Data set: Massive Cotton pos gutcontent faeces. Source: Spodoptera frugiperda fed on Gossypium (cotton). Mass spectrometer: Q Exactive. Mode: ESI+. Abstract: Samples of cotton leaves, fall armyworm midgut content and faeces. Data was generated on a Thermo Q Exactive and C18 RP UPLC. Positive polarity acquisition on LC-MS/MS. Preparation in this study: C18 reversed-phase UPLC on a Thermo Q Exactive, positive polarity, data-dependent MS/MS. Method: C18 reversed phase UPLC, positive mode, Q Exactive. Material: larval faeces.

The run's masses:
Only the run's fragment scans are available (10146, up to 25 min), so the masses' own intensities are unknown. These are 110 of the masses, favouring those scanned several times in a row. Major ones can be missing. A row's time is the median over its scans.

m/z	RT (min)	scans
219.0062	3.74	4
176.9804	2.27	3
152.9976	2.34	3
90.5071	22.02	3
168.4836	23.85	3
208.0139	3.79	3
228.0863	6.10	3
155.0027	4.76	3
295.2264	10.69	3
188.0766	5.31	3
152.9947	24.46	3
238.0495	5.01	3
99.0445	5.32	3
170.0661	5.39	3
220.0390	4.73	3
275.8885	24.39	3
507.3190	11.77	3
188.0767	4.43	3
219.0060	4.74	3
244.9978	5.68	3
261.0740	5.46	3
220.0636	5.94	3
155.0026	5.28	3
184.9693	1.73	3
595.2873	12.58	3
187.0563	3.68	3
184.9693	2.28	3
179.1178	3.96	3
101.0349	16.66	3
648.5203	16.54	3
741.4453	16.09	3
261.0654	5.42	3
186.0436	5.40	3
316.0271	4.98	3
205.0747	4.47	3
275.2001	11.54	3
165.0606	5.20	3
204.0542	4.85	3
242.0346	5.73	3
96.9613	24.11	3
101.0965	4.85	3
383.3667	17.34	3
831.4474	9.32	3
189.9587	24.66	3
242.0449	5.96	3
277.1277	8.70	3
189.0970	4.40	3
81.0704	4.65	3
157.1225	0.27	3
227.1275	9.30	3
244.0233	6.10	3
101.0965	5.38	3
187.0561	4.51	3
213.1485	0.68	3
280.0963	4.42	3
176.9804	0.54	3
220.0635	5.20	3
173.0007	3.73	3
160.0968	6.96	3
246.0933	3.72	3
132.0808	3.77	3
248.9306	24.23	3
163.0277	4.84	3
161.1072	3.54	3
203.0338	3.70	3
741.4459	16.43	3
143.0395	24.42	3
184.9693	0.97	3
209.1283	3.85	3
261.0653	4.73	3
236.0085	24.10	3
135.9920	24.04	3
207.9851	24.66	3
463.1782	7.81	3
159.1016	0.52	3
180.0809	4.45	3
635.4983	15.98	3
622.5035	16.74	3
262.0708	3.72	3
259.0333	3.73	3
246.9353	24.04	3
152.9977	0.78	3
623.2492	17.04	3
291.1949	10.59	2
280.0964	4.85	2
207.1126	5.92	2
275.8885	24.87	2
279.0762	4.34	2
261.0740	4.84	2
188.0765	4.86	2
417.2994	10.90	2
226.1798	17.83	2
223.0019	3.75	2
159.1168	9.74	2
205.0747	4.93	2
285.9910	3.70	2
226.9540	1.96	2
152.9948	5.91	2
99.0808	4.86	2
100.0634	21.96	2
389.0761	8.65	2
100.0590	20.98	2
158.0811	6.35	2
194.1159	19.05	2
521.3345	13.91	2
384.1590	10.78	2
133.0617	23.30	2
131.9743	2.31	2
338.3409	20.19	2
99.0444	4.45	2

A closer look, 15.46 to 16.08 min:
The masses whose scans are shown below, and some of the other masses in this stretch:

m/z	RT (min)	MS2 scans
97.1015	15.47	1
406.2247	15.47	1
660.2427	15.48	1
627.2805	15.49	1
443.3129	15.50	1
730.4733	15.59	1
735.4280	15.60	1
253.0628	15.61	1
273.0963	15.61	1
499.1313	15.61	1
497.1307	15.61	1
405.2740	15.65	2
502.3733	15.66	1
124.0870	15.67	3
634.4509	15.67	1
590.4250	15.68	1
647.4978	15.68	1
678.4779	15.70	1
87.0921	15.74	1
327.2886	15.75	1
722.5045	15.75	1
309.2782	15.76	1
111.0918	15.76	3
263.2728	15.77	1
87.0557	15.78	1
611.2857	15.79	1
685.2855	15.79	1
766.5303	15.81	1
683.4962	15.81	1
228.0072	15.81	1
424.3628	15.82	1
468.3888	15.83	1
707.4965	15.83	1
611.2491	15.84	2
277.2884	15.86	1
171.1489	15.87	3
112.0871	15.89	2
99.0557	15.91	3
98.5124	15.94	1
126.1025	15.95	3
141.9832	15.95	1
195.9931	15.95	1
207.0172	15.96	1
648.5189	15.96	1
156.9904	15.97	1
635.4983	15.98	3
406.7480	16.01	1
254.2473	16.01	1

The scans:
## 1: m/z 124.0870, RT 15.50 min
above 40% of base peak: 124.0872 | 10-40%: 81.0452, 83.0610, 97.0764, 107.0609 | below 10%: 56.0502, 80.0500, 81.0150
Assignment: Composition C6H10N3+; not identified further. Estimated probability 1.00.

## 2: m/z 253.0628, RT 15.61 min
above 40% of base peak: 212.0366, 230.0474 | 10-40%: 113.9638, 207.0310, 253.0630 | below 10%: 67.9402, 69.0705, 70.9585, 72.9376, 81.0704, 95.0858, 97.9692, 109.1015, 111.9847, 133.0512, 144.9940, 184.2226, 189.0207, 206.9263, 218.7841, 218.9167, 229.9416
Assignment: Probably not a sample metabolite as such: iron adduct ion, FeC10H17N2O2+. Estimated probability 0.66.

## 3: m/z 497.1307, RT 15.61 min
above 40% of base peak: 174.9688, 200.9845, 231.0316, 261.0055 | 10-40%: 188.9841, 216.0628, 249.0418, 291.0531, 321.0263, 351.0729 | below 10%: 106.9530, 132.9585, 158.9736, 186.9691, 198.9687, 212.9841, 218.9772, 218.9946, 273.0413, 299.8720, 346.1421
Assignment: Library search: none. No formula scored well. Precursor loses C6H10O4 to 351.0729.

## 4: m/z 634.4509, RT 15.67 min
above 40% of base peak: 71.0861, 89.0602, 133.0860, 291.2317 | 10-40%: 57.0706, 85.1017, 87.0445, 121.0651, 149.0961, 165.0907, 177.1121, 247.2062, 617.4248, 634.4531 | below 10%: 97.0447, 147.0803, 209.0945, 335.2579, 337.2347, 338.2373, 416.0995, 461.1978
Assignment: Fragment formulas: 291.2317 C19H31O2+, 247.2062 C17H27O+, 133.0860 C6H13O3+, 89.0602 C4H9O2+, 85.1017 C6H13+, 71.0861 C5H11+. Level 3: C33H60O10 | [M+NH4]+ | Nonoxynol-9 or isomer | CCCCCCCCCc1ccc(OCCOCCOCCOCCOCCOCCOCCOCCOCCO)cc1. (Benzenoids > Phenol ethers)

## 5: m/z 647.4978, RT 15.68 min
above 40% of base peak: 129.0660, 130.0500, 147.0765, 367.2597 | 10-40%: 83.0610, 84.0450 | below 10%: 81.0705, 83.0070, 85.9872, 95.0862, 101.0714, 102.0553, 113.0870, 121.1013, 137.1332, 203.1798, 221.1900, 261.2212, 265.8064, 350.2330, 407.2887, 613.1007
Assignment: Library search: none. No formula scored well. Fragments with one fitting formula: 147.0765 C5H11N2O3+, 130.0500 C5H8NO3+, 129.0660 C5H9N2O2+, 84.0450 C4H6NO+, 83.0610 C4H7N2+. Possible markers: 84.0450 (glutamate or glutamine fragment).

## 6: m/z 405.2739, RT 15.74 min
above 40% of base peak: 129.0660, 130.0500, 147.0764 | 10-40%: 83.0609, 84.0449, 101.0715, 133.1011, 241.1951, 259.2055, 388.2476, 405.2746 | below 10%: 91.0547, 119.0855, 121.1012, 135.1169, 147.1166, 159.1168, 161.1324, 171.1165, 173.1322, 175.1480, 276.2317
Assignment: Fragments: 259.2055 C18H27O+, 147.0764 C5H11N2O3+, 130.0500 C5H8NO3+, 129.0660 C5H9N2O2+, 84.0449 C4H6NO+, 83.0609 C4H7N2+. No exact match. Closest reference: FA 20:3 amide of glutamine ([M+H]+ 435.3217), shifted by -30.0470 (-C2H6). So [M+H]+ of C23H36N2O4. The scaffold is a hypothesis.

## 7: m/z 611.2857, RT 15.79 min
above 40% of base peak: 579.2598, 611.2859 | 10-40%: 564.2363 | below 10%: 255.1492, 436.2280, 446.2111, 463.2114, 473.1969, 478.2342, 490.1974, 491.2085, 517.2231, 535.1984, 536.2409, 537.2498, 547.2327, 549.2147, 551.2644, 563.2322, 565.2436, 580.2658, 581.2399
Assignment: Fragment formulas: 581.2399 C33H33N4O6+, 579.2598 C34H35N4O5+, 537.2498 C32H33N4O4+, 491.2085 C30H27N4O3+, 490.1974 C27H28N3O6+, 473.1969 C29H29O6+. Likely formula C35H38N4O6 ([M+H]+, ion C35H39N4O6+). Estimated probability 0.92. Class: Tetrapyrroles and derivatives.
Structure candidates for C35H38N4O6 [M+H]+, most likely first:
CCC1c2cc3[nH]c4c(c3C)C(=O)C(C(=O)OC)c4c3nc(cc4[nH]c(cc(n2)C1C)c(C(C)=O)c4C)C(C)C3CCC(=O)O 6%
C=Cc1c2[nH]c(c1C)C=C1NC(C3=c4[nH]c(c(C)c4C(=O)C3C(=O)OC)=Cc3[nH]c(c(=CO)c3CC)=C2)C(CCC(=O)O)C1C 5%
other 89%

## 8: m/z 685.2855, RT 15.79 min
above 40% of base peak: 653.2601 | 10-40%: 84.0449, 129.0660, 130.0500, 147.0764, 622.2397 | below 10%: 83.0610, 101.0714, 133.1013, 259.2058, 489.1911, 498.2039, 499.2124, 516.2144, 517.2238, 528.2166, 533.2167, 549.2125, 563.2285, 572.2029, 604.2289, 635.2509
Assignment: Best ion formula, uncertain: C37H41N4O9+. Estimated probability 0.63.

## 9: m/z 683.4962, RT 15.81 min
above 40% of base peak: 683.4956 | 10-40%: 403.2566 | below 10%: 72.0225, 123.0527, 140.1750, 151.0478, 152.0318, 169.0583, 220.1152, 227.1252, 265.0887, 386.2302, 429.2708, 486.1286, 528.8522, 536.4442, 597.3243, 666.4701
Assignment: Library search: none. Formula candidates: C36H67N4O8+, score 0.11.

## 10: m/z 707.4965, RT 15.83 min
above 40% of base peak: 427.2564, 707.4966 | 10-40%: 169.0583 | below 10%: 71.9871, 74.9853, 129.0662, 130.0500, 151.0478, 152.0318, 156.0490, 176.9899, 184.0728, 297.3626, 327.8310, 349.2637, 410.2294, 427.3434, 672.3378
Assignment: Peaks explained: 427.2564 C23H36N2NaO4+, 169.0583 C5H10N2NaO3+. Likely formula C41H68N2O6 ([M+Na]+, ion C41H68N2NaO6+). Estimated probability 0.83.
Structure candidates for C41H68N2O6 [M+Na]+, most likely first:
CCCCCC=CCC=CCCCCCCCC(=O)OC(C)C=CCC=CCC=CCCCCCCCC(=O)NC(CCC(N)=O)C(=O)O 16%
CCC=CCC=CCC=CC(CCCCCCC(=O)NC(CCC(N)=O)C(=O)O)OC(=O)CCCCCCCC=CCC=CCCCCC (in silico) 9%
other 75%

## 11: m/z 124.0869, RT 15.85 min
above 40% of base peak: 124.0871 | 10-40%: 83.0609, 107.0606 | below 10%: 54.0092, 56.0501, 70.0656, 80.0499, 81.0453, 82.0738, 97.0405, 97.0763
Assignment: Fragments: 107.0606 C6H7N2+, 83.0609 C4H7N2+. Composition C6H10N3+; not identified further. Estimated probability 1.00.

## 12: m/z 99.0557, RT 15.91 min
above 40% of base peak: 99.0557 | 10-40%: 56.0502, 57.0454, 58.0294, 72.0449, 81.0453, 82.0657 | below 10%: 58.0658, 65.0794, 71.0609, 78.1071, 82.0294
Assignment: Composition C4H7N2O+; not identified further. Estimated probability 1.00.

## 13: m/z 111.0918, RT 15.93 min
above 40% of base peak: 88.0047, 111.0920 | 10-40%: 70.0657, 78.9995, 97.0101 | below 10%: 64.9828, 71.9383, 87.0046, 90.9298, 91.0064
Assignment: Composition C6H11N2+; not identified further. This scan alone may not settle the call. Much of the strong signal is not assigned to this ion.

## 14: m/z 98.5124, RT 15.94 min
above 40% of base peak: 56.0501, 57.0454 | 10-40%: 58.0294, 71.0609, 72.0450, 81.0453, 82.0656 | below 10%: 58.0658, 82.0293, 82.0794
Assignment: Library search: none. No formula scored well.

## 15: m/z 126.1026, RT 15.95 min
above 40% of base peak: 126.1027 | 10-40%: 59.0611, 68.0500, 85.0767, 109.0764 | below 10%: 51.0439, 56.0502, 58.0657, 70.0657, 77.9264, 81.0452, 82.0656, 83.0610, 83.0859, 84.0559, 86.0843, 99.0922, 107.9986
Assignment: Composition C6H12N3+; not identified further. Estimated probability 1.00.

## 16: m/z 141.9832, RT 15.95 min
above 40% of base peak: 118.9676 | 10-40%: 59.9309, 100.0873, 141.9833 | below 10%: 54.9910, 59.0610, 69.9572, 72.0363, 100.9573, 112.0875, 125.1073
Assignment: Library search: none. No formula scored well.

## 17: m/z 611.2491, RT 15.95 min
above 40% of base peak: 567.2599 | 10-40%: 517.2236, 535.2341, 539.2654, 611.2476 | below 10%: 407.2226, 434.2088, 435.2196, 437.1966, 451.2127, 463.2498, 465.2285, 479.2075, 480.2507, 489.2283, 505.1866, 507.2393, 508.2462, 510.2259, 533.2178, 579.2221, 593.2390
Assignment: Peaks explained: 593.2390 C34H33N4O6+, 567.2599 C33H35N4O5+, 539.2654 C32H35N4O4+, 535.2341 C32H31N4O4+. Likely formula C34H34N4O7 ([M+H]+, ion C34H35N4O7+). Estimated probability 0.84. Class: Tetrapyrroles and derivatives.

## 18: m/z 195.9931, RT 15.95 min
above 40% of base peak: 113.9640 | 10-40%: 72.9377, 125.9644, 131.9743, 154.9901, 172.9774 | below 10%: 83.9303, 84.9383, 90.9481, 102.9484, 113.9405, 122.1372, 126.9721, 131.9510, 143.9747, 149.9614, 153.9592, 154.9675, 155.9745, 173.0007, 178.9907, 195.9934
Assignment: Reads as inorganic or metal-containing ion. Estimated probability 0.80.

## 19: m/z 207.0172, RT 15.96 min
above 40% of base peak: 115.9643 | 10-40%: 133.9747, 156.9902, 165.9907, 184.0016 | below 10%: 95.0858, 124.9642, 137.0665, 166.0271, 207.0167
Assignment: Reads as inorganic or metal-containing ion. Estimated probability 0.80.

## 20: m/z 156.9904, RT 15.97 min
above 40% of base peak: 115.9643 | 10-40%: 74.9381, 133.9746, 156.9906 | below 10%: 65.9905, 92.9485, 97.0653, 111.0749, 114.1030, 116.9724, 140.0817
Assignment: Reads as inorganic or metal-containing ion. Estimated probability 0.80.

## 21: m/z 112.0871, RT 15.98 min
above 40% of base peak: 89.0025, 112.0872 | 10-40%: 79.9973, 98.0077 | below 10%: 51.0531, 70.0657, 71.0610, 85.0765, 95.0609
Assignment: Fragment formulas: 85.0765 C4H9N2+, 70.0657 C4H8N+. Likely formula C5H9N3 ([M+H]+, ion C5H10N3+). Much of the strong signal is not assigned to this ion.

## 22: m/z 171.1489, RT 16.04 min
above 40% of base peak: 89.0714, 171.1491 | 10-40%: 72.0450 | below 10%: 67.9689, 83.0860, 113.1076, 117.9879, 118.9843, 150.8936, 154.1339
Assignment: Fragments: 89.0714 C3H9N2O+, 72.0450 C3H6NO+. Likely formula C9H18N2O ([M+H]+, ion C9H19N2O+). Estimated probability 0.88.
Structure candidates for C9H18N2O [M+H]+, most likely first:
3-Cyclohexyl-1,1-dimethylurea, CN(C)C(=O)NC1CCCCC1 14%
other 86%

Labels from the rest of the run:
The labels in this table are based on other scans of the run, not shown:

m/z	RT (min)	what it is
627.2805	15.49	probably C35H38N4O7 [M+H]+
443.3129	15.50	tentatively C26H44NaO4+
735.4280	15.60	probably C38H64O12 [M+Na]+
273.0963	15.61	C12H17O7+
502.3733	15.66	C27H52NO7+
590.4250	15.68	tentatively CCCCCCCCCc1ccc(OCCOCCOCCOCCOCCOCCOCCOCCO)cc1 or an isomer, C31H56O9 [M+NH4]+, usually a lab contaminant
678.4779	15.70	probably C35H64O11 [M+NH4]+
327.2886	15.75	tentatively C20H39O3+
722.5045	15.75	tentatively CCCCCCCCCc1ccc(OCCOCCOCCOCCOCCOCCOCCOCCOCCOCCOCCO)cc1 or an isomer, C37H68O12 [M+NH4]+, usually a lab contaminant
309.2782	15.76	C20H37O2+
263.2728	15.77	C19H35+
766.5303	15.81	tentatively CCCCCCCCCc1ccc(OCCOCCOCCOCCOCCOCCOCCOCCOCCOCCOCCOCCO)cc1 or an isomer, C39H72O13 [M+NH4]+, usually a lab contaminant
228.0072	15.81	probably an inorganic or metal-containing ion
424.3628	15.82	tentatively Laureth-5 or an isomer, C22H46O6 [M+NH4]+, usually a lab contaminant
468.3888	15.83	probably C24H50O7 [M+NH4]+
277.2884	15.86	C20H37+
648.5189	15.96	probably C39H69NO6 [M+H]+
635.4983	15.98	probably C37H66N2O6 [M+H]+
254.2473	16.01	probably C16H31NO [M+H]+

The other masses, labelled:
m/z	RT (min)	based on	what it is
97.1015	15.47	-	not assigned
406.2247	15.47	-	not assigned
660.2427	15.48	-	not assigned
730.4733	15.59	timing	probably [M+NH4]+ of the molecule that gives 735.4280 (C38H64O12)
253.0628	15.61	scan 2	probably an iron adduct ion
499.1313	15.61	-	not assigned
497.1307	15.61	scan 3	not assigned
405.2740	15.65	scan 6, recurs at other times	probably C23H36N2O4 [M+H]+ (perhaps background, or a peak's tail)
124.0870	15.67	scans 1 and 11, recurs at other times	C6H10N3+ (perhaps background, or a peak's tail)
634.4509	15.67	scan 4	tentatively Nonoxynol-9 or an isomer, C33H60O10 [M+NH4]+, usually a lab contaminant
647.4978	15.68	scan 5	not assigned
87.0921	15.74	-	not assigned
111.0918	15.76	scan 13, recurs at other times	probably C6H11N2+ (the spectrum may be mixed) (perhaps background, or a peak's tail)
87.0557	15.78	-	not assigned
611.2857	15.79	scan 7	probably C35H38N4O6 [M+H]+
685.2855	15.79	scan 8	tentatively C37H41N4O9+
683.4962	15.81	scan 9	not assigned
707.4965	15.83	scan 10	probably C41H68N2O6 [M+Na]+
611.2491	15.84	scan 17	probably C34H34N4O7 [M+H]+
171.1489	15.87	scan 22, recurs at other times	probably C9H18N2O [M+H]+ (perhaps background, or a peak's tail)
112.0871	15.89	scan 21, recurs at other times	probably C5H9N3 [M+H]+ (the spectrum may be mixed) (perhaps background, or a peak's tail)
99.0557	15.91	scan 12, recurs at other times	C4H7N2O+ (perhaps background, or a peak's tail)
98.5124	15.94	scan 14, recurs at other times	not assigned (perhaps background, or a peak's tail)
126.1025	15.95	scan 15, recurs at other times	C6H12N3+ (perhaps background, or a peak's tail)
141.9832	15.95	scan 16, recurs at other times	not assigned (perhaps background, or a peak's tail)
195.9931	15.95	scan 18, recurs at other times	probably an inorganic or metal-containing ion (perhaps background, or a peak's tail)
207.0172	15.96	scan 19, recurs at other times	probably an inorganic or metal-containing ion (perhaps background, or a peak's tail)
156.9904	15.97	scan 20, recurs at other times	probably an inorganic or metal-containing ion (perhaps background, or a peak's tail)
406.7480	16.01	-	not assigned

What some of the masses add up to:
- At 15.60 min, 2 masses probably come from one molecule, C38H64O12: 735.4280 [M+Na]+ and 730.4733 [M+NH4]+.